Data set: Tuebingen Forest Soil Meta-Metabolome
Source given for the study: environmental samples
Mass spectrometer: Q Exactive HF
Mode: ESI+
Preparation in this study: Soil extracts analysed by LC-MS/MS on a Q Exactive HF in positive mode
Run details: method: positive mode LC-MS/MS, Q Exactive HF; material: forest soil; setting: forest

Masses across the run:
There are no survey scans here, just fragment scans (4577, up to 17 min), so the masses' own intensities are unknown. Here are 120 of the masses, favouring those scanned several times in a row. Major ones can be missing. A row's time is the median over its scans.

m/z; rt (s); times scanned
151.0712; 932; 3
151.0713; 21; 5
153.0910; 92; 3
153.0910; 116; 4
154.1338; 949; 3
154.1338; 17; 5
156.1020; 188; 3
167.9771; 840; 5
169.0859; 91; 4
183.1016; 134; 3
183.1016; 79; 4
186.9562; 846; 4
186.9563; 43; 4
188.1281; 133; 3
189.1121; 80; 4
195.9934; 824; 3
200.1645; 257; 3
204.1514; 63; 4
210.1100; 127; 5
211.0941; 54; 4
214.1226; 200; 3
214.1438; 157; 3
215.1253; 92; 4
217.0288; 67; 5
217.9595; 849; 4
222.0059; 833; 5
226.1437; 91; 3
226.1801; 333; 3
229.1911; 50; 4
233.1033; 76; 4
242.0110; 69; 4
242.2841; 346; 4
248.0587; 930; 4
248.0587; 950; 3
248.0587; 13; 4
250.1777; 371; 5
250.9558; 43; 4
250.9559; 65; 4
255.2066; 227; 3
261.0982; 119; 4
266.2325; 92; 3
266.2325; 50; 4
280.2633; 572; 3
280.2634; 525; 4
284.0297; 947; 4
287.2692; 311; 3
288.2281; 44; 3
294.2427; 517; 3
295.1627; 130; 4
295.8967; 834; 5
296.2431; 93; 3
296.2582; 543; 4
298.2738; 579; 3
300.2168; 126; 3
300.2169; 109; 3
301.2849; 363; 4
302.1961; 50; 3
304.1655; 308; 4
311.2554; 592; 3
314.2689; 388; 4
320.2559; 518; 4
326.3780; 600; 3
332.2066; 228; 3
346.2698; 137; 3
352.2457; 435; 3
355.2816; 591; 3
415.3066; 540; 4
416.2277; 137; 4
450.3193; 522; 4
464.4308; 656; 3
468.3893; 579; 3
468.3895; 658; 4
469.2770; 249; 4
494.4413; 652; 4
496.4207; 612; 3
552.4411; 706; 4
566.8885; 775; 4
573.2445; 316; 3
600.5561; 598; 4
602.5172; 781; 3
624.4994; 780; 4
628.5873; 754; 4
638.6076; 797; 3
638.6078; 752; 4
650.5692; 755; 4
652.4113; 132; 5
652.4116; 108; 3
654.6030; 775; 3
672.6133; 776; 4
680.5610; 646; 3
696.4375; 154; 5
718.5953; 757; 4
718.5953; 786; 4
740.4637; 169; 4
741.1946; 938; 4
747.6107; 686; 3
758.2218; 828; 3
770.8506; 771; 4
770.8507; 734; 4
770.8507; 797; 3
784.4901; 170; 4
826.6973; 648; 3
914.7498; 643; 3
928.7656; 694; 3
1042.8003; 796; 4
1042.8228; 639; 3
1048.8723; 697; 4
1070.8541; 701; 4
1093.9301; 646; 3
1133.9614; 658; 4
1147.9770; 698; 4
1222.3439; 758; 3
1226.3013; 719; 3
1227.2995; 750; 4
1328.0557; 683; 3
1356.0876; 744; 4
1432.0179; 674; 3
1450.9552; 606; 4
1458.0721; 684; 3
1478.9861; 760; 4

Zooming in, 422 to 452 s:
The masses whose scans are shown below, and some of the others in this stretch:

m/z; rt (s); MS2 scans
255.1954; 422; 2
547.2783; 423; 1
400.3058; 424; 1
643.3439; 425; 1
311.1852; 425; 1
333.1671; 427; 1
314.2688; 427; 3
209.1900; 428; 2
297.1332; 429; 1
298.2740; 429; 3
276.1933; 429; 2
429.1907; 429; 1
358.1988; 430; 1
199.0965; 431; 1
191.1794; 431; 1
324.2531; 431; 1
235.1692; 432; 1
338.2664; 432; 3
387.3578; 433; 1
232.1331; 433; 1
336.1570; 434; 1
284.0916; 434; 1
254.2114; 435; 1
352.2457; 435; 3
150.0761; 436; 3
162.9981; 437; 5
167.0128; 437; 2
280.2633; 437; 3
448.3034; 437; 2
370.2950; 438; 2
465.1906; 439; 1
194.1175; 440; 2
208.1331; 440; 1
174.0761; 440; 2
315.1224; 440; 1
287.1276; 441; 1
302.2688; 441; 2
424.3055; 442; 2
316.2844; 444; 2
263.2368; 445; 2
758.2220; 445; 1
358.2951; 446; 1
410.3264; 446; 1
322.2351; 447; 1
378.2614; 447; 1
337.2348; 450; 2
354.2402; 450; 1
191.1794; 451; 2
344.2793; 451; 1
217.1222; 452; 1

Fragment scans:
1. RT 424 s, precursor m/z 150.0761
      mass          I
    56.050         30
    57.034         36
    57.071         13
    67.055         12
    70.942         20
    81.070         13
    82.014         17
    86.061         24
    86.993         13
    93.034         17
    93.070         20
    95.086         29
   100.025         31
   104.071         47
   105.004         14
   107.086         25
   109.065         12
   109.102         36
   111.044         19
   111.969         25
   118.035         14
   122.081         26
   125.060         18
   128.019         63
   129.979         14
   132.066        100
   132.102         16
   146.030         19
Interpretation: Likely formula C5H11NO4 ([M+H]+, ion C5H12NO4+). Some main peaks are unassigned, so the spectrum may be mixed.

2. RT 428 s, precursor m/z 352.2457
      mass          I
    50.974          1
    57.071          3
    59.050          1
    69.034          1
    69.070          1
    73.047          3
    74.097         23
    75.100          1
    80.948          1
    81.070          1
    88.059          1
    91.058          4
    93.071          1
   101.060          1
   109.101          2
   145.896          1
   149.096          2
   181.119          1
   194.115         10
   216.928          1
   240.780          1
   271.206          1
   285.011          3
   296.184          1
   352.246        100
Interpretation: Best ion formula, uncertain: C18H35NNaO4+. Another ion of the same compound would help confirm this.
Assigned peaks: 57.071 C4H9+ | 69.070 C5H9+ | 74.097 C4H12N+ | 81.070 C6H9+ | 93.071 C7H9+ | 109.101 C8H13+ | 149.096 C10H13O+ | 194.115 C9H17NNaO2+ | 296.184 C14H27NNaO4+ (C4H8 lost) | 352.246 C18H35NNaO4+ precursor

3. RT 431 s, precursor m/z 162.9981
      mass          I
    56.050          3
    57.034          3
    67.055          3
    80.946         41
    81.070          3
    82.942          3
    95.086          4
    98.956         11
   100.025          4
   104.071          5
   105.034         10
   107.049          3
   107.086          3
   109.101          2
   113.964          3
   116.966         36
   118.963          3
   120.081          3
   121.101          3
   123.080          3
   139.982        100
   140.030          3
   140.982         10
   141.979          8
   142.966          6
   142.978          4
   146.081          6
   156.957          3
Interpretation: Likely inorganic or metal-containing ion.

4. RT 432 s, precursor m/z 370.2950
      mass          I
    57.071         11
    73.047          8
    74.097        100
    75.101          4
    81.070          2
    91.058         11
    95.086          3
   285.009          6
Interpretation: Ion formula C21H40NO4+; adduct and structure open.
Assigned peaks: 57.071 C4H9+

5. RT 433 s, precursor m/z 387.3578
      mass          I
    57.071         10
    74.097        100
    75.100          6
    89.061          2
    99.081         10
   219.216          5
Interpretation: Best ion formula, uncertain: C22H47N2O3+.
Assigned peaks: 57.071 C4H9+ | 74.097 C4H12N+ | 99.081 C6H11O+

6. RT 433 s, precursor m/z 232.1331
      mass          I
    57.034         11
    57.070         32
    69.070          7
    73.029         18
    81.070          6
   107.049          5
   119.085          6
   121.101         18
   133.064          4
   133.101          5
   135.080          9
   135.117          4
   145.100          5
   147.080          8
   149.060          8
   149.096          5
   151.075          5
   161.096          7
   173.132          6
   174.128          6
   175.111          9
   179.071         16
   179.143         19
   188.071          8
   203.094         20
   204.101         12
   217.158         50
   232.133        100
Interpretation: Best ion formula, uncertain: C14H18NO2+.
Assigned peaks: 57.034 C3H5O+ | 57.070 C4H9+ | 69.070 C5H9+ | 73.029 C3H5O2+ | 81.070 C6H9+ | 107.049 C7H7O+ | 119.085 C9H11+ | 121.101 C9H13+ | 133.064 C9H9O+ (C5H9NO lost) | 133.101 C10H13+ (C4H5NO2 lost) | 135.080 C9H11O+ (C5H7NO lost) | 135.117 C10H15+ (C4H3NO2 lost) | 147.080 C10H11O+ (C4H7NO lost) | 149.060 C9H9O2+ (C5H9N lost) | 149.096 C10H13O+ (C4H5NO lost) | 151.075 C9H11O2+ (C5H7N lost) | 161.096 C11H13O+ (C3H5NO lost) | 173.132 C13H17+ (CHNO2 lost) | 174.128 C12H16N+ (C2H2O2 lost) | 188.071 C11H10NO2+ (C3H8 lost) | 232.133 C14H18NO2+ precursor

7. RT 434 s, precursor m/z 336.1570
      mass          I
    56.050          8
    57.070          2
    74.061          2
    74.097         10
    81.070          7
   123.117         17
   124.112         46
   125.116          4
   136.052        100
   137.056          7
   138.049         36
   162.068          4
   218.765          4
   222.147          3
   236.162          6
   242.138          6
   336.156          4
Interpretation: Best ion formula, uncertain: C15H27ClNO5+.
Assigned peaks: 56.050 C3H6N+ | 74.097 C4H12N+ | 81.070 C6H9+ | 123.117 C9H15+ | 124.112 C8H14N+ | 136.052 C5H11ClNO+ | 162.068 C7H13ClNO+ | 336.156 C15H27ClNO5+ precursor
Candidates for C15H26ClNO5 [M+H]+, with the chance of each: CC1(C)CC(OC(=O)CCC(=O)O)CC(C)(C)N1OCCCl (in silico) (15%) | something else (85%)

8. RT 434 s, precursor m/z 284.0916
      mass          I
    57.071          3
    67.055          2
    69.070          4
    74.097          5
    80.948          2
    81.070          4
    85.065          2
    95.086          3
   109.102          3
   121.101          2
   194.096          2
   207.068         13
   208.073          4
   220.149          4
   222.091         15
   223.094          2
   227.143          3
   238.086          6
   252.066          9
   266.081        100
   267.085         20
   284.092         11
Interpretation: Likely formula C16H13NO4 ([M+H]+, ion C16H14NO4+).

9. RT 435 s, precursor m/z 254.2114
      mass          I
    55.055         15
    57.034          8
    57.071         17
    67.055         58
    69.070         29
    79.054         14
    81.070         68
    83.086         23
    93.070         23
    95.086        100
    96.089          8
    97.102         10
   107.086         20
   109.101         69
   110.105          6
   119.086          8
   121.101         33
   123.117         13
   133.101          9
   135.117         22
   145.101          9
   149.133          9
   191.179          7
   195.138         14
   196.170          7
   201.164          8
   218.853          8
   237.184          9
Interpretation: Ion formula C15H28NO2+; adduct and structure open.
Assigned peaks: 55.055 C4H7+ | 57.034 C3H5O+ | 57.071 C4H9+ | 67.055 C5H7+ | 69.070 C5H9+ | 79.054 C6H7+ | 81.070 C6H9+ | 83.086 C6H11+ | 93.070 C7H9+ | 95.086 C7H11+ | 97.102 C7H13+ | 107.086 C8H11+ | 109.101 C8H13+ | 119.086 C9H11+ | 121.101 C9H13+ | 123.117 C9H15+ | 133.101 C10H13+ | 135.117 C10H15+ | 149.133 C11H17+ | 195.138 C12H19O2+ (C3H9N lost) | 196.170 C12H22NO+ (C3H6O lost) | 201.164 C15H21+ (2 H2O + NH3 lost)

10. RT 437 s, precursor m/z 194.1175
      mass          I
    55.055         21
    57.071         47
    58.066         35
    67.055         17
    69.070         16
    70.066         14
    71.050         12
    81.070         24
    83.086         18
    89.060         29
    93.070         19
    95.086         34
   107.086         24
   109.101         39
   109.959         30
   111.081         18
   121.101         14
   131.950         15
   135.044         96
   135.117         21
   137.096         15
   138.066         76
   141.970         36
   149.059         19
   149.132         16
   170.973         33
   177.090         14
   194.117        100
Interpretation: Ion formula C11H16NO2+; adduct and structure open.
Assigned peaks: 55.055 C4H7+ | 57.071 C4H9+ | 67.055 C5H7+ | 69.070 C5H9+ | 71.050 C4H7O+ | 81.070 C6H9+ | 83.086 C6H11+ | 93.070 C7H9+ | 95.086 C7H11+ (C4H5NO2 lost) | 107.086 C8H11+ (C3H5NO2 lost) | 109.101 C8H13+ (C3H3NO2 lost) | 111.081 C7H11O+ (C4H5NO lost) | 121.101 C9H13+ (C2H3NO2 lost) | 135.044 C8H7O2+ (C3H9N lost) | 135.117 C10H15+ (CHNO2 lost) | 137.096 C9H13O+ (C2H3NO lost) | 149.059 C9H9O2+ (C2H7N lost) | 194.117 C11H16NO2+ precursor

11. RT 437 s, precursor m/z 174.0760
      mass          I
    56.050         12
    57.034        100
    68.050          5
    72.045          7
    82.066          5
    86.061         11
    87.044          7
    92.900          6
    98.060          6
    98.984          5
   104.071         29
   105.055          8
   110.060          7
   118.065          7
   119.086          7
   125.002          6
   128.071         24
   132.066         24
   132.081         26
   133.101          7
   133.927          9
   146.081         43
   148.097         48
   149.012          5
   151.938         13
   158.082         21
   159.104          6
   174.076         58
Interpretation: Ion formula C7H12NO4+; adduct and structure open.
Assigned peaks: 56.050 C3H6N+ | 57.034 C3H5O+ | 68.050 C4H6N+ | 72.045 C3H6NO+ | 82.066 C5H8N+ (C2H4O4 lost) | 86.061 C4H8NO+ (C3H4O3 lost) | 87.044 C4H7O2+ (C3H5NO2 lost) | 98.060 C5H8NO+ (C2H4O3 lost) | 104.071 C4H10NO2+ (C3H2O2 lost) | 105.055 C4H9O3+ (C3H3NO lost) | 110.060 C6H8NO+ (CH2O2 + H2O lost) | 128.071 C6H10NO2+ (CH2O2 lost) | 132.066 C5H10NO3+ (C2H2O lost) | 146.081 C6H12NO3+ (CO lost) | 174.076 C7H12NO4+ precursor

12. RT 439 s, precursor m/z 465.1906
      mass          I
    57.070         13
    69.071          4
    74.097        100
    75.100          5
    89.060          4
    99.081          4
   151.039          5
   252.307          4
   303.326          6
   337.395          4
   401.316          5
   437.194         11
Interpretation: By mass alone: 74.097 C4H12N+, 57.070 C4H9+. No confident formula. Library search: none.

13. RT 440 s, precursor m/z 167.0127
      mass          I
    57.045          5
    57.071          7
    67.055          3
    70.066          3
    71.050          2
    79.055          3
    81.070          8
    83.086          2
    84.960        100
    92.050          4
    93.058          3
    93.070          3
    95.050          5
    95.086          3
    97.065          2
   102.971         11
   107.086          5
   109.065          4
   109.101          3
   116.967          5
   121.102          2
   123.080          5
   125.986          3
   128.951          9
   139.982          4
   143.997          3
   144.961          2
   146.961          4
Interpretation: Likely inorganic or metal-containing ion. This scan alone may not settle the call.

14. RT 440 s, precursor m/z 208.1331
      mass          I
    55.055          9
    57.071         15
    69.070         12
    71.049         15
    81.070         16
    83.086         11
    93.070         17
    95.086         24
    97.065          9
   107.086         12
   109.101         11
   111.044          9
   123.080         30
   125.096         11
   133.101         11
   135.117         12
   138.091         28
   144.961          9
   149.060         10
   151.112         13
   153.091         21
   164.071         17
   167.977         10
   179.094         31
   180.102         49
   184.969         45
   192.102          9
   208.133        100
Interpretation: Best ion formula, uncertain: C12H18NO2+.
Assigned peaks: 55.055 C4H7+ | 57.071 C4H9+ | 69.070 C5H9+ | 71.049 C4H7O+ | 81.070 C6H9+ | 83.086 C6H11+ | 93.070 C7H9+ | 95.086 C7H11+ | 97.065 C6H9O+ | 107.086 C8H11+ | 109.101 C8H13+ (C4H5NO2 lost) | 111.044 C6H7O2+ (C6H11N lost) | 123.080 C8H11O+ (C4H7NO lost) | 125.096 C8H13O+ (C4H5NO lost) | 133.101 C10H13+ (C2H5NO2 lost) | 135.117 C10H15+ (C2H3NO2 lost) | 138.091 C8H12NO+ (C4H6O lost) | 149.060 C9H9O2+ (C3H9N lost) | 151.112 C10H15O+ (C2H3NO lost) | 153.091 C9H13O2+ (C3H5N lost) | 164.071 C9H10NO2+ (C3H8 lost) | 180.102 C10H14NO2+ (C2H4 lost) | 192.102 C11H14NO2+ (CH4 lost) | 208.133 C12H18NO2+ precursor

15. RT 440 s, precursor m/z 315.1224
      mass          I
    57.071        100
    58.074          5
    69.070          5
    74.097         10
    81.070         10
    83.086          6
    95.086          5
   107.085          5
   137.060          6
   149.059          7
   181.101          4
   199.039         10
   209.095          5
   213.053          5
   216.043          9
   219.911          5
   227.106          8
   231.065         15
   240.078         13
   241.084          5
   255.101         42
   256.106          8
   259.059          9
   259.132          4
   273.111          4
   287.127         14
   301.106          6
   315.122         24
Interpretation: Best ion formula, uncertain: C18H19O5+.
Assigned peaks: 57.071 C4H9+ | 69.070 C5H9+ | 81.070 C6H9+ | 83.086 C6H11+ | 95.086 C7H11+ | 107.085 C8H11+ | 137.060 C8H9O2+ | 181.101 C14H13+ | 199.039 C12H7O3+ | 231.065 C13H11O4+ (C5H8O lost) | 240.078 C15H12O3+• | 315.122 C18H19O5+ precursor

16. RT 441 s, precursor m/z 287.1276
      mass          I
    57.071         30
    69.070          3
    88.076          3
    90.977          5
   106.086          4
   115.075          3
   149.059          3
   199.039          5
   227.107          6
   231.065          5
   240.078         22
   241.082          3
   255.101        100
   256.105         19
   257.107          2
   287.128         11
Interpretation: Likely formula C17H18O4 ([M+H]+, ion C17H19O4+).

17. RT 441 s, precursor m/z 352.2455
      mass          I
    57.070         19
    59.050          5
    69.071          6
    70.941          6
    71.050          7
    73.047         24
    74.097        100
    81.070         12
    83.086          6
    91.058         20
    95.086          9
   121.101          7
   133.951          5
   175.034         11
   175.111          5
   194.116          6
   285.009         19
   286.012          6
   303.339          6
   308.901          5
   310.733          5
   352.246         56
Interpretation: Ion formula C18H35NNaO4+; adduct and structure open. Another ion of the same compound would help confirm this.
Assigned peaks: 57.070 C4H9+ | 59.050 C3H7O+ | 69.071 C5H9+ | 71.050 C4H7O+ | 74.097 C4H12N+ | 81.070 C6H9+ | 83.086 C6H11+ | 95.086 C7H11+ | 121.101 C9H13+ | 194.116 C9H17NNaO2+ | 352.246 C18H35NNaO4+ precursor

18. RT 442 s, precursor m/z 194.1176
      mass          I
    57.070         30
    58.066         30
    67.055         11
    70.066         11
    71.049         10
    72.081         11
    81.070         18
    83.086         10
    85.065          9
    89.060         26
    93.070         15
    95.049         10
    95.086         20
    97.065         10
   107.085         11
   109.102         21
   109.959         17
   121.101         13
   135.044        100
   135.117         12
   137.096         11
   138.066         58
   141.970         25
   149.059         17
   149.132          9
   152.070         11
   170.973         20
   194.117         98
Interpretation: Ion formula C11H16NO2+; adduct and structure open.
Assigned peaks: 57.070 C4H9+ | 58.066 C3H8N+ | 67.055 C5H7+ | 70.066 C4H8N+ | 71.049 C4H7O+ | 72.081 C4H10N+ | 81.070 C6H9+ | 83.086 C6H11+ | 85.065 C5H9O+ | 93.070 C7H9+ | 95.049 C6H7O+ (C5H9NO lost) | 95.086 C7H11+ (C4H5NO2 lost) | 97.065 C6H9O+ (C5H7NO lost) | 107.085 C8H11+ (C3H5NO2 lost) | 109.102 C8H13+ (C3H3NO2 lost) | 121.101 C9H13+ (C2H3NO2 lost) | 135.044 C8H7O2+ (C3H9N lost) | 135.117 C10H15+ (CHNO2 lost) | 137.096 C9H13O+ (C2H3NO lost) | 149.059 C9H9O2+ (C2H7N lost) | 152.070 C8H10NO2+ (C3H6 lost) | 194.117 C11H16NO2+ precursor

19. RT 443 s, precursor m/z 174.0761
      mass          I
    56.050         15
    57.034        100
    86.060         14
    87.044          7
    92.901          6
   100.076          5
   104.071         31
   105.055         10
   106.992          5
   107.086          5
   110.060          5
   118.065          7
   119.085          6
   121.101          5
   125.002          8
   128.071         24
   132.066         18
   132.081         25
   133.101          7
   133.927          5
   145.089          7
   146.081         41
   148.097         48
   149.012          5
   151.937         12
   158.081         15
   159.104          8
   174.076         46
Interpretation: Ion formula C7H12NO4+; adduct and structure open.
Assigned peaks: 56.050 C3H6N+ | 57.034 C3H5O+ | 86.060 C4H8NO+ (C3H4O3 lost) | 87.044 C4H7O2+ (C3H5NO2 lost) | 100.076 C5H10NO+ (C2H2O3 lost) | 104.071 C4H10NO2+ (C3H2O2 lost) | 105.055 C4H9O3+ (C3H3NO lost) | 110.060 C6H8NO+ (CH2O2 + H2O lost) | 128.071 C6H10NO2+ (CH2O2 lost) | 132.066 C5H10NO3+ (C2H2O lost) | 146.081 C6H12NO3+ (CO lost) | 174.076 C7H12NO4+ precursor

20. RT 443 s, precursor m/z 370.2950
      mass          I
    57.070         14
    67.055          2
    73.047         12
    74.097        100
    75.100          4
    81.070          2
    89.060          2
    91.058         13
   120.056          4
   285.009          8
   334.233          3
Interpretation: Ion formula C21H40NO4+; adduct and structure open.
Assigned peaks: 57.070 C4H9+

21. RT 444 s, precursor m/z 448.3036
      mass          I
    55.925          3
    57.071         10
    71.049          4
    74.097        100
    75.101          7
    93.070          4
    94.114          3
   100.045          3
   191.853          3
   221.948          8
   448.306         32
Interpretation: Best ion formula, uncertain: C24H43NNaO5+. Another ion of the same compound would help confirm this.
Assigned peaks: 57.071 C4H9+ | 74.097 C4H12N+ | 93.070 C7H9+ | 448.306 C24H43NNaO5+ precursor

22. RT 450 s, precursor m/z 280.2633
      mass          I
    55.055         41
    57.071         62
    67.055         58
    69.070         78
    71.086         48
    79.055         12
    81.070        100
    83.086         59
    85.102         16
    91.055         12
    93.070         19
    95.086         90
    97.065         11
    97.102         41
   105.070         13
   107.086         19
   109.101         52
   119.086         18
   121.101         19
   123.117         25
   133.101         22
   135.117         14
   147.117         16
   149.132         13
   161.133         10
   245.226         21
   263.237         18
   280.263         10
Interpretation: Ion formula C18H34NO+; adduct and structure open.
Assigned peaks: 55.055 C4H7+ | 57.071 C4H9+ | 67.055 C5H7+ | 69.070 C5H9+ | 71.086 C5H11+ | 79.055 C6H7+ | 81.070 C6H9+ | 83.086 C6H11+ | 85.102 C6H13+ | 91.055 C7H7+ | 93.070 C7H9+ | 95.086 C7H11+ | 97.065 C6H9O+ | 97.102 C7H13+ | 105.070 C8H9+ | 107.086 C8H11+ | 109.101 C8H13+ | 119.086 C9H11+ | 121.101 C9H13+ | 123.117 C9H15+ | 133.101 C10H13+ | 135.117 C10H15+ | 147.117 C11H15+ | 149.132 C11H17+ | 245.226 C18H29+ (H2O + NH3 lost) | 263.237 C18H31O+ (NH3 lost) | 280.263 C18H34NO+ precursor

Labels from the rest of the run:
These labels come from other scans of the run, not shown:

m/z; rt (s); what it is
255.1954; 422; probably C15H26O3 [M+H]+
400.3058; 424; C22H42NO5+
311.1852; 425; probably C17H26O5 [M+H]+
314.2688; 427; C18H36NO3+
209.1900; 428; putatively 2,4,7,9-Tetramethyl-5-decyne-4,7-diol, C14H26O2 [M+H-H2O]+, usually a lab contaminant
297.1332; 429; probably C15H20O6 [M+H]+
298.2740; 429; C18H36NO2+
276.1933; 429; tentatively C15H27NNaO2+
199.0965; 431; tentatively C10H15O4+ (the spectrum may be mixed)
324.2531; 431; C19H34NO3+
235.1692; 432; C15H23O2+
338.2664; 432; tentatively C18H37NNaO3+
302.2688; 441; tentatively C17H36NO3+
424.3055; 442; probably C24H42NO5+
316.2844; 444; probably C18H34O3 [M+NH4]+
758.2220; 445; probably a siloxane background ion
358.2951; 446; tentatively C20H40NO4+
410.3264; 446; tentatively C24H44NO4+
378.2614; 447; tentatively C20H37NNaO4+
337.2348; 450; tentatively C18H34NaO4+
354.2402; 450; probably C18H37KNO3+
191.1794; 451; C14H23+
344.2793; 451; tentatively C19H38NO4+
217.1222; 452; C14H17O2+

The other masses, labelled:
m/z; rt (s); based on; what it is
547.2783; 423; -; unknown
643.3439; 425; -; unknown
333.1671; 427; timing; probably [M+Na]+ of the molecule that gives 311.1852 (C17H26O5)
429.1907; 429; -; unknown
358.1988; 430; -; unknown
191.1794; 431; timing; probably [M+H-2H2O]+ of the molecule that gives 209.1900 (putatively 2,4,7,9-Tetramethyl-5-decyne-4,7-diol), usually a lab contaminant
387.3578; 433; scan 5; tentatively C22H47N2O3+
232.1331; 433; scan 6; tentatively C14H18NO2+
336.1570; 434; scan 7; tentatively C15H27ClNO5+
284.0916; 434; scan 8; probably C16H13NO4 [M+H]+
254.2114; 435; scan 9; C15H28NO2+
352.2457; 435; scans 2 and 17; tentatively C18H35NNaO4+
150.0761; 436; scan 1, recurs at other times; probably C5H11NO4 [M+H]+ (the spectrum may be mixed) (perhaps background, or a peak's tail)
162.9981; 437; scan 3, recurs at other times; probably an inorganic or metal-containing ion (perhaps background, or a peak's tail)
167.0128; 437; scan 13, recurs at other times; probably an inorganic or metal-containing ion (perhaps background, or a peak's tail)
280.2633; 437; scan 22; C18H34NO+
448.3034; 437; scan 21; tentatively C24H43NNaO5+
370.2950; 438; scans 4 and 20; C21H40NO4+
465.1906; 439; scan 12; unknown
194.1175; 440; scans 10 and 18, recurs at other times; C11H16NO2+ (perhaps background, or a peak's tail)
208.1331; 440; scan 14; tentatively C12H18NO2+
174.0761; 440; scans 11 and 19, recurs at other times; C7H12NO4+ (perhaps background, or a peak's tail)
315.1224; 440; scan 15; tentatively C18H19O5+
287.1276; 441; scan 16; probably C17H18O4 [M+H]+
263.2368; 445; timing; probably [M+H-2H2O]+ of the molecule that gives 316.2844 (C18H34O3)
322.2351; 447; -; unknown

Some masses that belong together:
- At 425 s, 2 masses probably come from one molecule, C17H26O5: 311.1852 [M+H]+ and 333.1671 [M+Na]+.
- At 428 s, 2 masses probably come from one molecule, putatively 2,4,7,9-Tetramethyl-5-decyne-4,7-diol (C14H26O2), usually a lab contaminant: 209.1900 [M+H-H2O]+ and 191.1794 [M+H-2H2O]+.
- At 444 s, 2 masses probably come from one molecule, C18H34O3: 316.2844 [M+NH4]+ and 263.2368 [M+H-2H2O]+.